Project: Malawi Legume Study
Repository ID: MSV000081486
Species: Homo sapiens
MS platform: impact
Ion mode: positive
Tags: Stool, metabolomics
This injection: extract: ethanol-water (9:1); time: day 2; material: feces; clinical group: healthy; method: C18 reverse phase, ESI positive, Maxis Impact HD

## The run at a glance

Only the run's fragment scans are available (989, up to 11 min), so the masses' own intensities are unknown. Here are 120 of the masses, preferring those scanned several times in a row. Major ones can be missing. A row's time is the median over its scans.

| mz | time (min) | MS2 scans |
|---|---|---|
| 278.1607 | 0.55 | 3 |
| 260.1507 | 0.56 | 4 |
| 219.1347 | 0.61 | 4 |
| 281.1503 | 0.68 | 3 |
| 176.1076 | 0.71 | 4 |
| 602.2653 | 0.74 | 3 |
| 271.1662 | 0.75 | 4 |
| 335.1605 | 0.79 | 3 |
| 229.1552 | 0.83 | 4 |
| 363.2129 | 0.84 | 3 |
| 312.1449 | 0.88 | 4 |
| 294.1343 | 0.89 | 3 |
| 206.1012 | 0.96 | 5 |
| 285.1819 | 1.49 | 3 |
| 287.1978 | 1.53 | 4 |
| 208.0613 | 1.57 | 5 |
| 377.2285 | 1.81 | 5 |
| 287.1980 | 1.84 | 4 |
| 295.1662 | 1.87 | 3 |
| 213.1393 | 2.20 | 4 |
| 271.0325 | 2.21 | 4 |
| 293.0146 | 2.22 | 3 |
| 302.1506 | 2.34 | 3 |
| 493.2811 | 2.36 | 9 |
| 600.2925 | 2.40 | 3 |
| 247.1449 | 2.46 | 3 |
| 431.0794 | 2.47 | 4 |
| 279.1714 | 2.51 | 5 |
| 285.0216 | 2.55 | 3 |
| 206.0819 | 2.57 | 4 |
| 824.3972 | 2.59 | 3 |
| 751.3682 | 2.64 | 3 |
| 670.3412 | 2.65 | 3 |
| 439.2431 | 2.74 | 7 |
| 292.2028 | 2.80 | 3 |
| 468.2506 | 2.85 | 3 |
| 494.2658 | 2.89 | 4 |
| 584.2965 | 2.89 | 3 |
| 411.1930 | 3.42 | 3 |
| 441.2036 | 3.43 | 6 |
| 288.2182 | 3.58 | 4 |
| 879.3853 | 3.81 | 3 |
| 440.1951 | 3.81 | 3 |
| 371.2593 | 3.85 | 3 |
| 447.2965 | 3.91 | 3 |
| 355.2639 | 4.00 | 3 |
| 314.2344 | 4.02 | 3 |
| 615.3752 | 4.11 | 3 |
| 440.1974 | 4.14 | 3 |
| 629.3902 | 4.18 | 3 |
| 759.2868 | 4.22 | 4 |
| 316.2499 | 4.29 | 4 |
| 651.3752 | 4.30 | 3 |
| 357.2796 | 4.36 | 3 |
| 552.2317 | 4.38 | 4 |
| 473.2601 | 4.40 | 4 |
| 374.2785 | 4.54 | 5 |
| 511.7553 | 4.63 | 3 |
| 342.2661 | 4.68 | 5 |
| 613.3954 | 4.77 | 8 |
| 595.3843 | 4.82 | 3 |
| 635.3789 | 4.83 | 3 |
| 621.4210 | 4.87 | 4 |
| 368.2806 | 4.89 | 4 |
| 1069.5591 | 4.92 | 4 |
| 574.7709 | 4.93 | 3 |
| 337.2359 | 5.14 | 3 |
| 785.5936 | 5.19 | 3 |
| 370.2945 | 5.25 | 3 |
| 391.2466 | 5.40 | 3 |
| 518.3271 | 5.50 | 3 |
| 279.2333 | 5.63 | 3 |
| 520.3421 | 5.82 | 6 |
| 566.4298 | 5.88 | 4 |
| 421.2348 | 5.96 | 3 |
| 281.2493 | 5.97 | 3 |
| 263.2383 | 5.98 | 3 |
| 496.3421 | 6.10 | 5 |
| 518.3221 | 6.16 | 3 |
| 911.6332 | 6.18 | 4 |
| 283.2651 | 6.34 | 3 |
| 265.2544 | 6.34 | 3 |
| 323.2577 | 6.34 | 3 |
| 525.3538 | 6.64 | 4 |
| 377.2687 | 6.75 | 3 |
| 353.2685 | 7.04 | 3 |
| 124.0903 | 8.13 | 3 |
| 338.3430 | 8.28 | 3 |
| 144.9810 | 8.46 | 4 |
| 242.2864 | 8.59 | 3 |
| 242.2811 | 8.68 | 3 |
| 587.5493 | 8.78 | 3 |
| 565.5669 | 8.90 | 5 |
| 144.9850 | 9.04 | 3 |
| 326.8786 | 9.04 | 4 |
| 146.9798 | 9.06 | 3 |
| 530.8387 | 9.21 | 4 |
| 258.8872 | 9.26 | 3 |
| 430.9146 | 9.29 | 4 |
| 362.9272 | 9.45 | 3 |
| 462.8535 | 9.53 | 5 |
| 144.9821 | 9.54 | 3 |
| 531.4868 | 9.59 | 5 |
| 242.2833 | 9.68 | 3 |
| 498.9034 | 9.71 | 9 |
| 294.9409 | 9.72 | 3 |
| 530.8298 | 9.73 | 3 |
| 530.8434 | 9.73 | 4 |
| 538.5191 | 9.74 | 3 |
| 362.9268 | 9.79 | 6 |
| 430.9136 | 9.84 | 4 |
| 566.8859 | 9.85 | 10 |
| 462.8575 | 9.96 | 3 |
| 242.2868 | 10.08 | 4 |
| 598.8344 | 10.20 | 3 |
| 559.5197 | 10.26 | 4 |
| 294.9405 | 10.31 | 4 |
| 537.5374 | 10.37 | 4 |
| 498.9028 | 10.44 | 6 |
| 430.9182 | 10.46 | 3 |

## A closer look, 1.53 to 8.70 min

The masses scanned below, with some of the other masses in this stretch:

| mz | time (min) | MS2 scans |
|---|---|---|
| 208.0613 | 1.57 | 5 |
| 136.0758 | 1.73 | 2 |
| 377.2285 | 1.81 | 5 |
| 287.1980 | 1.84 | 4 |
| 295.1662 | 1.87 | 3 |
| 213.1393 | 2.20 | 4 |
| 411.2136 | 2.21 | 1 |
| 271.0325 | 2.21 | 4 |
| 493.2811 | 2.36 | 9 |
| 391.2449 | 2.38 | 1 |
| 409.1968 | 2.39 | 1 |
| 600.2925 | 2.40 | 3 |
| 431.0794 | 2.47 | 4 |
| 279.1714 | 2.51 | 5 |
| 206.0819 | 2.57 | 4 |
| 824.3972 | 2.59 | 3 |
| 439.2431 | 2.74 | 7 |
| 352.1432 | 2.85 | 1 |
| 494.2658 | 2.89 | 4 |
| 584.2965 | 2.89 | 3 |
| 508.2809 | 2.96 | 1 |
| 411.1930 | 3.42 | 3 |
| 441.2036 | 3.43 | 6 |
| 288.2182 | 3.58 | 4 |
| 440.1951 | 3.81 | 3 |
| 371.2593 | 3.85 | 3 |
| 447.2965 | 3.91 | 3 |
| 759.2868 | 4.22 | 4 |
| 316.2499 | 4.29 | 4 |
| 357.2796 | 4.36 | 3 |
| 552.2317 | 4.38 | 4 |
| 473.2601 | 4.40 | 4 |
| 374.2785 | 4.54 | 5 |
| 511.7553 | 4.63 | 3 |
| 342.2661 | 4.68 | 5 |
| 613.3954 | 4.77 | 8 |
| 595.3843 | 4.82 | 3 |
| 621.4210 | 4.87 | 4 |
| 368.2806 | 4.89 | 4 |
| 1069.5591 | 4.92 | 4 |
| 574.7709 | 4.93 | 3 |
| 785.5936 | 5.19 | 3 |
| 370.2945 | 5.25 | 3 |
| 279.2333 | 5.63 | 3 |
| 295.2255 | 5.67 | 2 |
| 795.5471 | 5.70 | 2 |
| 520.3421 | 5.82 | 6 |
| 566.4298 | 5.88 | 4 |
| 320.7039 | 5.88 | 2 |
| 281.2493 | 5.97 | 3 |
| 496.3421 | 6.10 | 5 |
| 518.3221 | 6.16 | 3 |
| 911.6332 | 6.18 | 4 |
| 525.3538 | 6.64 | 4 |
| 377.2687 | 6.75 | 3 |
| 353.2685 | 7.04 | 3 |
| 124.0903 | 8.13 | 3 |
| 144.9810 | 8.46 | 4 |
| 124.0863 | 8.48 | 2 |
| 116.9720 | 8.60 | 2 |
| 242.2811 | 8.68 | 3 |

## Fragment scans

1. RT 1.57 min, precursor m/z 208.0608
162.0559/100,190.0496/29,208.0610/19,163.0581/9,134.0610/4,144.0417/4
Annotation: C10H10NO4+; most likely C10H9NO4 as [M+H]+. No structure assigned. Estimated probability 0.95.
Candidates for C10H9NO4 [M+H]+, with the chance of each: 8% 2-(6-hydroxy-2-oxo-1,3-dihydroindol-3-yl)acetic acid, O=C(O)CC1C(=O)Nc2cc(O)ccc21; 7% 2-(7-hydroxy-2-oxo-1,3-dihydroindol-3-yl)acetic acid, O=C(O)CC1C(=O)Nc2c(O)cccc21; 5% 2-(5-hydroxy-2-oxo-1,3-dihydroindol-3-yl)acetic acid, O=C(O)CC1C(=O)Nc2ccc(O)cc21 (in silico); 80% other
Peak assignments: m/z 134.0610 C8H8NO+ loss of C2H2O3; m/z 162.0559 C9H8NO2+ loss of CH2O2; m/z 190.0496 C10H8NO3+ loss of H2O; m/z 208.0610 precursor

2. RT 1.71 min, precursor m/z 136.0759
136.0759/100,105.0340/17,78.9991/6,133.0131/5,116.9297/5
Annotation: Ion formula C8H10NO+; adduct and structure open. Estimated probability 0.97.
Peak assignments: m/z 105.0340 C7H5O+ loss of CH5N; m/z 136.0759 precursor

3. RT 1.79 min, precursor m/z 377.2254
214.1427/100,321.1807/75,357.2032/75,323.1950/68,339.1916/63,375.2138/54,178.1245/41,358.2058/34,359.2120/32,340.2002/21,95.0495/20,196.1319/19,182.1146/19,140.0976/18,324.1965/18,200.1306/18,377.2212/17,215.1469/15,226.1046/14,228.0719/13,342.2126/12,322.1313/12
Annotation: Neutral losses: 3 H2O to 323.1950. Formula: undetermined. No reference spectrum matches.

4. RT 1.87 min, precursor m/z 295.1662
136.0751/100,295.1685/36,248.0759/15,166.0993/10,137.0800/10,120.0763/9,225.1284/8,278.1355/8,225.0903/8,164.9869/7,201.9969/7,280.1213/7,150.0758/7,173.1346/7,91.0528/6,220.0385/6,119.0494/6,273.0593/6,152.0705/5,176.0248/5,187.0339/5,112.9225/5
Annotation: C15H23N2O4+; most likely C15H22N2O4 as [M+H]+. No structure assigned. Estimated probability 0.98. Class: Carboxylic acids and derivatives.
Peak assignments: m/z 119.0494 C8H7O+; m/z 136.0751 C8H10NO+; m/z 150.0758 C5H12NO4+; m/z 152.0705 C8H10NO2+; m/z 295.1685 precursor

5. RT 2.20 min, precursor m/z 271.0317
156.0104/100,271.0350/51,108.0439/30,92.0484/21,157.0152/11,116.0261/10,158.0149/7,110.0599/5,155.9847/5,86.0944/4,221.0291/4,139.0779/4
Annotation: [M+H]+ of C9H10N4O2S2. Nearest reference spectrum sulfamethizole, c1(NS(=O)(=O)c2ccc(N)cc2)nnc(C)s1; the fit is partial, so an isomer is as likely. Compound class: Benzenoids > Benzene and substituted derivatives.
Peak assignments: m/z 92.0484 C6H6N+; m/z 108.0439 C6H6NO+; m/z 110.0599 C6H8NO+; m/z 271.0350 precursor

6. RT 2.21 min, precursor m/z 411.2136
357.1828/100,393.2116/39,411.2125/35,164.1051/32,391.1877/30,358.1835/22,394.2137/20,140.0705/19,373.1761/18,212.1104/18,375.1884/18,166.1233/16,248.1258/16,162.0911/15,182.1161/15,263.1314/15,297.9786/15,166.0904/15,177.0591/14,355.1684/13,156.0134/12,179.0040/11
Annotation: Neutral losses: 3 H2O to 357.1828. Formula: undetermined. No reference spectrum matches.

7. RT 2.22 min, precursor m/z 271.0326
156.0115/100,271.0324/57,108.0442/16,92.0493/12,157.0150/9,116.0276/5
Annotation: sulfamethizole, C9H10N4O2S2, [M+H]+, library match (level 2). SMILES c1cc(S(=O)(=O)Nc2nnc(C)s2)ccc1N. (Benzenoids / Benzene and substituted derivatives).
Peak assignments: m/z 92.0493 C6H6N+ from *c1ccc(N)cc1; m/z 108.0442 C6H6NO+; m/z 116.0276 C3H6N3S+; m/z 156.0115 C6H6NO2S+ from *S(=O)(=O)c1ccc(N)cc1; m/z 271.0324 precursor

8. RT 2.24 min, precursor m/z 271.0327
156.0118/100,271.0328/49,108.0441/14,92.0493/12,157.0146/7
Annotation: sulfamethizole, C9H10N4O2S2, [M+H]+, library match (level 2). SMILES Cc1nnc(NS(=O)(=O)c2ccc(N)cc2)s1. Belongs to Benzenoids / Benzene and substituted derivatives.
Peak assignments: m/z 92.0493 C6H6N+ from *c1ccc(N)cc1; m/z 108.0441 C6H6NO+; m/z 156.0118 C6H6NO2S+ from *S(=O)(=O)c1ccc(N)cc1; m/z 271.0328 precursor

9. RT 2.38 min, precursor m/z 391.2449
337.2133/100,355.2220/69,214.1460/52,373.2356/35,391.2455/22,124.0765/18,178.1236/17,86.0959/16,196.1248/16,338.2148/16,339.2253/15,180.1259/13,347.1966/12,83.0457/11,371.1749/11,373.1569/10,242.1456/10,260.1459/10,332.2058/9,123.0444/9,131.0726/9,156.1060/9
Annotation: Neutral losses: H2O to 373.2356, 2 H2O to 355.2220, 3 H2O to 337.2133. Ranked ion formulas (unconfirmed): C18H35N2O7+, score 0.67. The first would be C18H34N2O7 as [M+H]+. If C18H35N2O7+: fragments: 373.2356 C18H33N2O6+, 355.2220 C18H31N2O5+, 337.2133 C18H29N2O4+, 332.2058 C16H30NO6+, 178.1236 C11H16NO+, 124.0765 C7H10NO+, 123.0444 C7H7O2+, 86.0959 C5H12N+. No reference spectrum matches.

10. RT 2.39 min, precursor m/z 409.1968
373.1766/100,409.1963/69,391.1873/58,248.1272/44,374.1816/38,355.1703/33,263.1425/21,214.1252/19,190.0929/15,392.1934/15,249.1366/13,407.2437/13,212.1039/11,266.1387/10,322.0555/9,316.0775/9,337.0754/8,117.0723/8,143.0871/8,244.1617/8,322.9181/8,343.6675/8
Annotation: Neutral losses: H2O to 391.1873, 2 H2O to 373.1766. Formula: undetermined. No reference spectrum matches.

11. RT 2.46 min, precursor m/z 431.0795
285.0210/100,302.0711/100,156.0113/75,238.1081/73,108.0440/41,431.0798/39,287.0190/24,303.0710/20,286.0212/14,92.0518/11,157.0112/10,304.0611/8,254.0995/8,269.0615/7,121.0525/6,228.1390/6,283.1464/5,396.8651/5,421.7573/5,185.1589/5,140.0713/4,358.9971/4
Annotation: C16H20ClN4O6S+; most likely C16H19ClN4O6S as [M+H]+. No structure assigned. Estimated probability 0.94. Class: Benzene and substituted derivatives.
Peak assignments: m/z 92.0518 C3H10NS+; m/z 108.0440 C6H6NO+; m/z 121.0525 C4H10ClN2+; m/z 140.0713 C7H10NO2+; m/z 156.0113 C6H6NO2S+; m/z 228.1390 C15H18NO+; m/z 238.1081 C12H16NO4+; m/z 285.0210 C10H10ClN4O2S+; m/z 303.0710 C13H11N4O5+; m/z 304.0611 C10H14N3O6S+; m/z 431.0798 precursor

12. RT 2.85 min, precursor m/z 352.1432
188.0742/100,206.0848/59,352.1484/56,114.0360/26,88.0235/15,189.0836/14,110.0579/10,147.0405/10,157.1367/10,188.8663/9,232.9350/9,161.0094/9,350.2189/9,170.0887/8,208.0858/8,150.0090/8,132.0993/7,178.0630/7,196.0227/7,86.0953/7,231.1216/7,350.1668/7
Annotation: Neutral losses: C6H10O4 to 206.0848. Small ions: 86.0953 C5H12N+. Formula: undetermined. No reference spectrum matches.

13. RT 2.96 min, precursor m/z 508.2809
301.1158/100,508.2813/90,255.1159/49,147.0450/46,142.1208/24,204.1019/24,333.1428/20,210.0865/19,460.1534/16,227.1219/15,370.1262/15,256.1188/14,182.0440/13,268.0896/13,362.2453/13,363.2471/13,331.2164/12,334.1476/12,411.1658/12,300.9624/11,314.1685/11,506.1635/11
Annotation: Best ion formula, uncertain: C29H38N3O5+. A better scan would help confirm this.

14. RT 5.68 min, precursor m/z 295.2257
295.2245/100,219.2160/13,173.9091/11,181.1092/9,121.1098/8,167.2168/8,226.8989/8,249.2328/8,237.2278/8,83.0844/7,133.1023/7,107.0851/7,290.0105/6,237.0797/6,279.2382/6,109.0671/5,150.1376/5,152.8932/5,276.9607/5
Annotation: Best ion formula, uncertain: C18H31O3+. A better scan would help confirm this.

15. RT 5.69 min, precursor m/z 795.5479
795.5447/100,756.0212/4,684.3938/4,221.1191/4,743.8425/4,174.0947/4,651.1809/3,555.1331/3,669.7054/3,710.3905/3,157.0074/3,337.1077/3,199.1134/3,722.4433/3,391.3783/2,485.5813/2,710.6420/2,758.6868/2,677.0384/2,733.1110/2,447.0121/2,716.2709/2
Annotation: Best ion formula, uncertain: C39H80NaO14+. Another ion of the same compound would help confirm this.

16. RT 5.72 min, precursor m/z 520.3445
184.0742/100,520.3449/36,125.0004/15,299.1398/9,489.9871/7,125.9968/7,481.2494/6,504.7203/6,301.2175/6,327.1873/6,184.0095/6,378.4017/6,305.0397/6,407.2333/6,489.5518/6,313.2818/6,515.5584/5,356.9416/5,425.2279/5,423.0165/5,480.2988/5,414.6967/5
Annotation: Tentatively the lipid LPC 18:2 (C26H50NO7P, [M+H]+). A better scan would help confirm this. Estimated probability 0.52.
Peak assignments: m/z 125.0004 C2H6O4P+; m/z 184.0742 C5H15NO4P+; m/z 407.2333 C23H36O4P+; m/z 520.3449 precursor

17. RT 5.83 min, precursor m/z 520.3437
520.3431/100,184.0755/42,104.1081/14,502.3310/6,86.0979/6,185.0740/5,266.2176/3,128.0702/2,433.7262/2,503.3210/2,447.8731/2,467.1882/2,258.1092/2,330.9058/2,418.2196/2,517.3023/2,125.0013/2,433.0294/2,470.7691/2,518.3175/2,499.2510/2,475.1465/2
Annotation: C26H51NO7P+; most likely C26H50NO7P as [M+H]+. No structure assigned. Estimated probability 0.81. Class: Glycerophospholipids.
Peak assignments: m/z 104.1081 C5H14NO+; m/z 128.0702 C6H10NO2+; m/z 184.0755 C12H10NO+; m/z 258.1092 C8H21NO6P+; m/z 502.3310 C26H49NO6P+ loss of H2O; m/z 520.3431 precursor

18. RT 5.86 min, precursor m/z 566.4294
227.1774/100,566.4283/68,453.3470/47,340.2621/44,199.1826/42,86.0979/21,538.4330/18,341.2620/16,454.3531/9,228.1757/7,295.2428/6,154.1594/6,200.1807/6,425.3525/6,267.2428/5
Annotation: Ion formula C30H56N5O5+; adduct and structure open.

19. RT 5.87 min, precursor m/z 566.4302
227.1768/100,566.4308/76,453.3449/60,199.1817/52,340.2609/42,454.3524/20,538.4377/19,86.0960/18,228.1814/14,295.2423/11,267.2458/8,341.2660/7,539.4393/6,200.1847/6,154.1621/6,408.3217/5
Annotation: C30H56N5O5+; most likely C30H55N5O5 as [M+H]+. No structure assigned. Estimated probability 0.97. Class: Carboxylic acids and derivatives.
Candidates for C30H55N5O5 [M+H]+, with the chance of each: 19% CC(C)CC1NC(=O)C(CC(C)C)NC(=O)C(CC(C)C)NC(=O)C(CC(C)C)NC(=O)C(CC(C)C)NC1=O; 13% Viscumamide, CCC(C)C1NC(=O)C(CC(C)C)NC(=O)C(C(C)CC)NC(=O)C(CC(C)C)NC(=O)C(CC(C)C)NC1=O; 7% Clavatustide C, CCC(C)C1NC(=O)C(CC(C)C)NC(=O)C(CC(C)C)NC(=O)C(CC(C)C)NC(=O)C(C(C)CC)NC1=O; 7% Cyclo-(L-Ile-Leu-Leu-Leu-Leu), CCC(C)C1NC(=O)C(CC(C)C)NC(=O)C(CC(C)C)NC(=O)C(CC(C)C)NC(=O)C(CC(C)C)NC1=O; 54% other
Peak assignments: m/z 86.0960 C5H12N+; m/z 199.1817 C11H23N2O+; m/z 227.1768 C12H23N2O2+; m/z 295.2423 C22H31+; m/z 340.2609 C18H34N3O3+; m/z 408.3217 C23H42N3O3+; m/z 566.4308 precursor

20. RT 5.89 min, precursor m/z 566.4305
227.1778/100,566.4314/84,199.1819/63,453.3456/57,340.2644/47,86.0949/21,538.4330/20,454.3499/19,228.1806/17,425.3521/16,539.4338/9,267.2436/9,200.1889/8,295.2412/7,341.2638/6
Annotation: C30H56N5O5+; most likely C30H55N5O5 as [M+H]+. No structure assigned. Estimated probability 0.97. Class: Carboxylic acids and derivatives.
Candidates for C30H55N5O5 [M+H]+, with the chance of each: 19% CC(C)CC1NC(=O)C(CC(C)C)NC(=O)C(CC(C)C)NC(=O)C(CC(C)C)NC(=O)C(CC(C)C)NC1=O; 13% Viscumamide, CCC(C)C1NC(=O)C(CC(C)C)NC(=O)C(C(C)CC)NC(=O)C(CC(C)C)NC(=O)C(CC(C)C)NC1=O; 7% Clavatustide C, CCC(C)C1NC(=O)C(CC(C)C)NC(=O)C(CC(C)C)NC(=O)C(CC(C)C)NC(=O)C(C(C)CC)NC1=O; 7% Cyclo-(L-Ile-Leu-Leu-Leu-Leu), CCC(C)C1NC(=O)C(CC(C)C)NC(=O)C(CC(C)C)NC(=O)C(CC(C)C)NC(=O)C(CC(C)C)NC1=O; 54% other
Peak assignments: m/z 199.1819 C11H23N2O+; m/z 227.1778 C17H23+; m/z 267.2436 C16H31N2O+; m/z 295.2412 C22H31+; m/z 538.4330 C29H56N5O4+ loss of CO; m/z 566.4314 precursor

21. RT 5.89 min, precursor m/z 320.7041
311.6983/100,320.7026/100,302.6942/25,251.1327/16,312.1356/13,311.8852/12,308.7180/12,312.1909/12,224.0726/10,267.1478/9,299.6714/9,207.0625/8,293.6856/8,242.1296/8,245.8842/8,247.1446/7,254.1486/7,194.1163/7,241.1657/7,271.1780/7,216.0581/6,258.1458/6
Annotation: Neutral losses: H2O to 302.6942. Formula: undetermined. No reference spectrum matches.

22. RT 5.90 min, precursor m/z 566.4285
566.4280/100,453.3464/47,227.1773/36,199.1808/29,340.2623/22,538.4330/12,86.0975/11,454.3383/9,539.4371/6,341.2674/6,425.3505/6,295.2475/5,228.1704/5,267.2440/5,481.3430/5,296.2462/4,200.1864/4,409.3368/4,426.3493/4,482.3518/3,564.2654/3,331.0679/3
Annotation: C30H56N5O5+; most likely C30H55N5O5 as [M+H]+. No structure assigned. Estimated probability 0.90. Class: Carboxylic acids and derivatives.
Candidates for C30H55N5O5 [M+H]+, with the chance of each: 19% CC(C)CC1NC(=O)C(CC(C)C)NC(=O)C(CC(C)C)NC(=O)C(CC(C)C)NC(=O)C(CC(C)C)NC1=O; 13% Viscumamide, CCC(C)C1NC(=O)C(CC(C)C)NC(=O)C(C(C)CC)NC(=O)C(CC(C)C)NC(=O)C(CC(C)C)NC1=O; 7% Clavatustide C, CCC(C)C1NC(=O)C(CC(C)C)NC(=O)C(CC(C)C)NC(=O)C(CC(C)C)NC(=O)C(C(C)CC)NC1=O; 7% Cyclo-(L-Ile-Leu-Leu-Leu-Leu), CCC(C)C1NC(=O)C(CC(C)C)NC(=O)C(CC(C)C)NC(=O)C(CC(C)C)NC(=O)C(CC(C)C)NC1=O; 54% other
Peak assignments: m/z 86.0975 C5H12N+; m/z 199.1808 C11H23N2O+; m/z 227.1773 C12H23N2O2+; m/z 228.1704 C11H22N3O2+; m/z 267.2440 C16H31N2O+; m/z 295.2475 C16H31N4O+; m/z 340.2623 C18H34N3O3+; m/z 409.3368 C19H45N4O5+; m/z 426.3493 C27H44N3O+; m/z 454.3383 C23H44N5O4+; m/z 482.3518 C28H44N5O2+; m/z 538.4330 C29H56N5O4+ loss of CO; m/z 566.4280 precursor

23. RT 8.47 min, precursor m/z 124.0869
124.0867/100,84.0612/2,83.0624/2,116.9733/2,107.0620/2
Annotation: Ion formula C6H10N3+; adduct and structure open.

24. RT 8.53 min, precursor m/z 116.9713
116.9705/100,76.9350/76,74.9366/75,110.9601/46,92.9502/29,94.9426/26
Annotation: Likely inorganic or metal-containing ion. Estimated probability 0.80.

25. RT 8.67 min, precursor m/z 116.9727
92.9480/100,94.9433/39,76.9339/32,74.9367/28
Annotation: Likely inorganic or metal-containing ion. Estimated probability 0.80.

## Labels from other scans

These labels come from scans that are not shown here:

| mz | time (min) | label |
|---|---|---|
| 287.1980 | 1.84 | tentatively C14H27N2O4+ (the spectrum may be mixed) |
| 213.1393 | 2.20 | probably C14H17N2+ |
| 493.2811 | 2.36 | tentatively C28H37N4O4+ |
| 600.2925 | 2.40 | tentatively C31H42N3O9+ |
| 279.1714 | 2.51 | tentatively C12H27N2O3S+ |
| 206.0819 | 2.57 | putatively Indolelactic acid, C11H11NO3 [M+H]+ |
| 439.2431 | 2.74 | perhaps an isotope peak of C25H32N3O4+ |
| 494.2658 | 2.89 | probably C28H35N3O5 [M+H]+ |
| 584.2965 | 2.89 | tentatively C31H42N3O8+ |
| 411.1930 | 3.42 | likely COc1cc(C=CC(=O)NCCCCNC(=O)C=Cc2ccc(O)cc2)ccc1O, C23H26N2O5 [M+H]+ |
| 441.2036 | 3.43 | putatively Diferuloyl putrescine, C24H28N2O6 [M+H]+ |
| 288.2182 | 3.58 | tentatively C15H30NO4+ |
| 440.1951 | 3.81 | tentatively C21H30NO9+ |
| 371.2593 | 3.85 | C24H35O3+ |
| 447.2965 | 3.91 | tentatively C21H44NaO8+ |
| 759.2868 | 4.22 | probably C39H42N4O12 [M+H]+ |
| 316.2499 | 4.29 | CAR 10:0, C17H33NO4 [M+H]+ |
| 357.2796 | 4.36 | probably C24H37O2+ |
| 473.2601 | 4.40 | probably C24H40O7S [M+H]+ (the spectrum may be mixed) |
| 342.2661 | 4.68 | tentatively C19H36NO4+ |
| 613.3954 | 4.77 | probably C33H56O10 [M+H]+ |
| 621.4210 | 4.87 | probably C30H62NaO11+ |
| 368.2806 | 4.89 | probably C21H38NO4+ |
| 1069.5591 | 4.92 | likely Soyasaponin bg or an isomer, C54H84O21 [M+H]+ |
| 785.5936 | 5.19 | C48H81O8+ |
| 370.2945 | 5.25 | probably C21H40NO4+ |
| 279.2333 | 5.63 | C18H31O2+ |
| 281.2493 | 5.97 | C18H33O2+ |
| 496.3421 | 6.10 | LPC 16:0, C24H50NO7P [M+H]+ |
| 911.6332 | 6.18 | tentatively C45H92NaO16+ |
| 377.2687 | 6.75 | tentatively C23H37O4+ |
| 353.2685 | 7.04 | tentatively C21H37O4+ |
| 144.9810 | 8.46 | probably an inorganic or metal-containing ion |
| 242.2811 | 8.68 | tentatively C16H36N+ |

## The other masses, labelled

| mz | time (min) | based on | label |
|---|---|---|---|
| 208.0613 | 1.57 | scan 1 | probably C10H9NO4 [M+H]+ |
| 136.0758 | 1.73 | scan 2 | C8H10NO+ |
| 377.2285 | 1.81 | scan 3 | unknown |
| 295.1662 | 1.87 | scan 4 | probably C15H22N2O4 [M+H]+ |
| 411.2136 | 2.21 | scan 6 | unknown |
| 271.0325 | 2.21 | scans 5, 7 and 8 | putatively sulfamethizole, C9H10N4O2S2 [M+H]+, often an added standard |
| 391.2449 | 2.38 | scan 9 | unknown |
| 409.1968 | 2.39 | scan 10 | unknown |
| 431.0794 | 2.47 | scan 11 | probably C16H19ClN4O6S [M+H]+ |
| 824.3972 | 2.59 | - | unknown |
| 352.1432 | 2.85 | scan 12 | unknown |
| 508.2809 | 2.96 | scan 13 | tentatively C29H38N3O5+ |
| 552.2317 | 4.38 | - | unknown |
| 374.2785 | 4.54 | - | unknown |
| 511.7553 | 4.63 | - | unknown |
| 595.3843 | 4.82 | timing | probably [M+H-H2O]+ of the molecule that gives 613.3954 (C33H56O10) |
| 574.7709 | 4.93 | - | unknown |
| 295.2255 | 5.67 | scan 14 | tentatively C18H31O3+ |
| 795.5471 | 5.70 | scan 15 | tentatively C39H80NaO14+ |
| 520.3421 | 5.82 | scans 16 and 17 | tentatively LPC 18:2, C26H50NO7P [M+H]+ |
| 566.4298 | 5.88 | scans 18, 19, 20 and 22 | probably C30H55N5O5 [M+H]+ |
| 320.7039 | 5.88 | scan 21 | unknown |
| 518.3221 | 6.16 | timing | probably [M+Na]+ of the molecule that gives 496.3421 (LPC 16:0) |
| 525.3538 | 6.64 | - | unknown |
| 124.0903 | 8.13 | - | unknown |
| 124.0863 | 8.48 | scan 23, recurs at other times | probably C6H10N3+ (perhaps background, or a peak's tail) |
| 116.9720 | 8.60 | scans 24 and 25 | probably an inorganic or metal-containing ion |

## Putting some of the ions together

- At 4.77 min, 2 masses probably come from one molecule, C33H56O10: 613.3954 [M+H]+ and 595.3843 [M+H-H2O]+.
- At 6.10 min, 2 masses probably come from one molecule, LPC 16:0 (C24H50NO7P): 496.3421 [M+H]+ and 518.3221 [M+Na]+.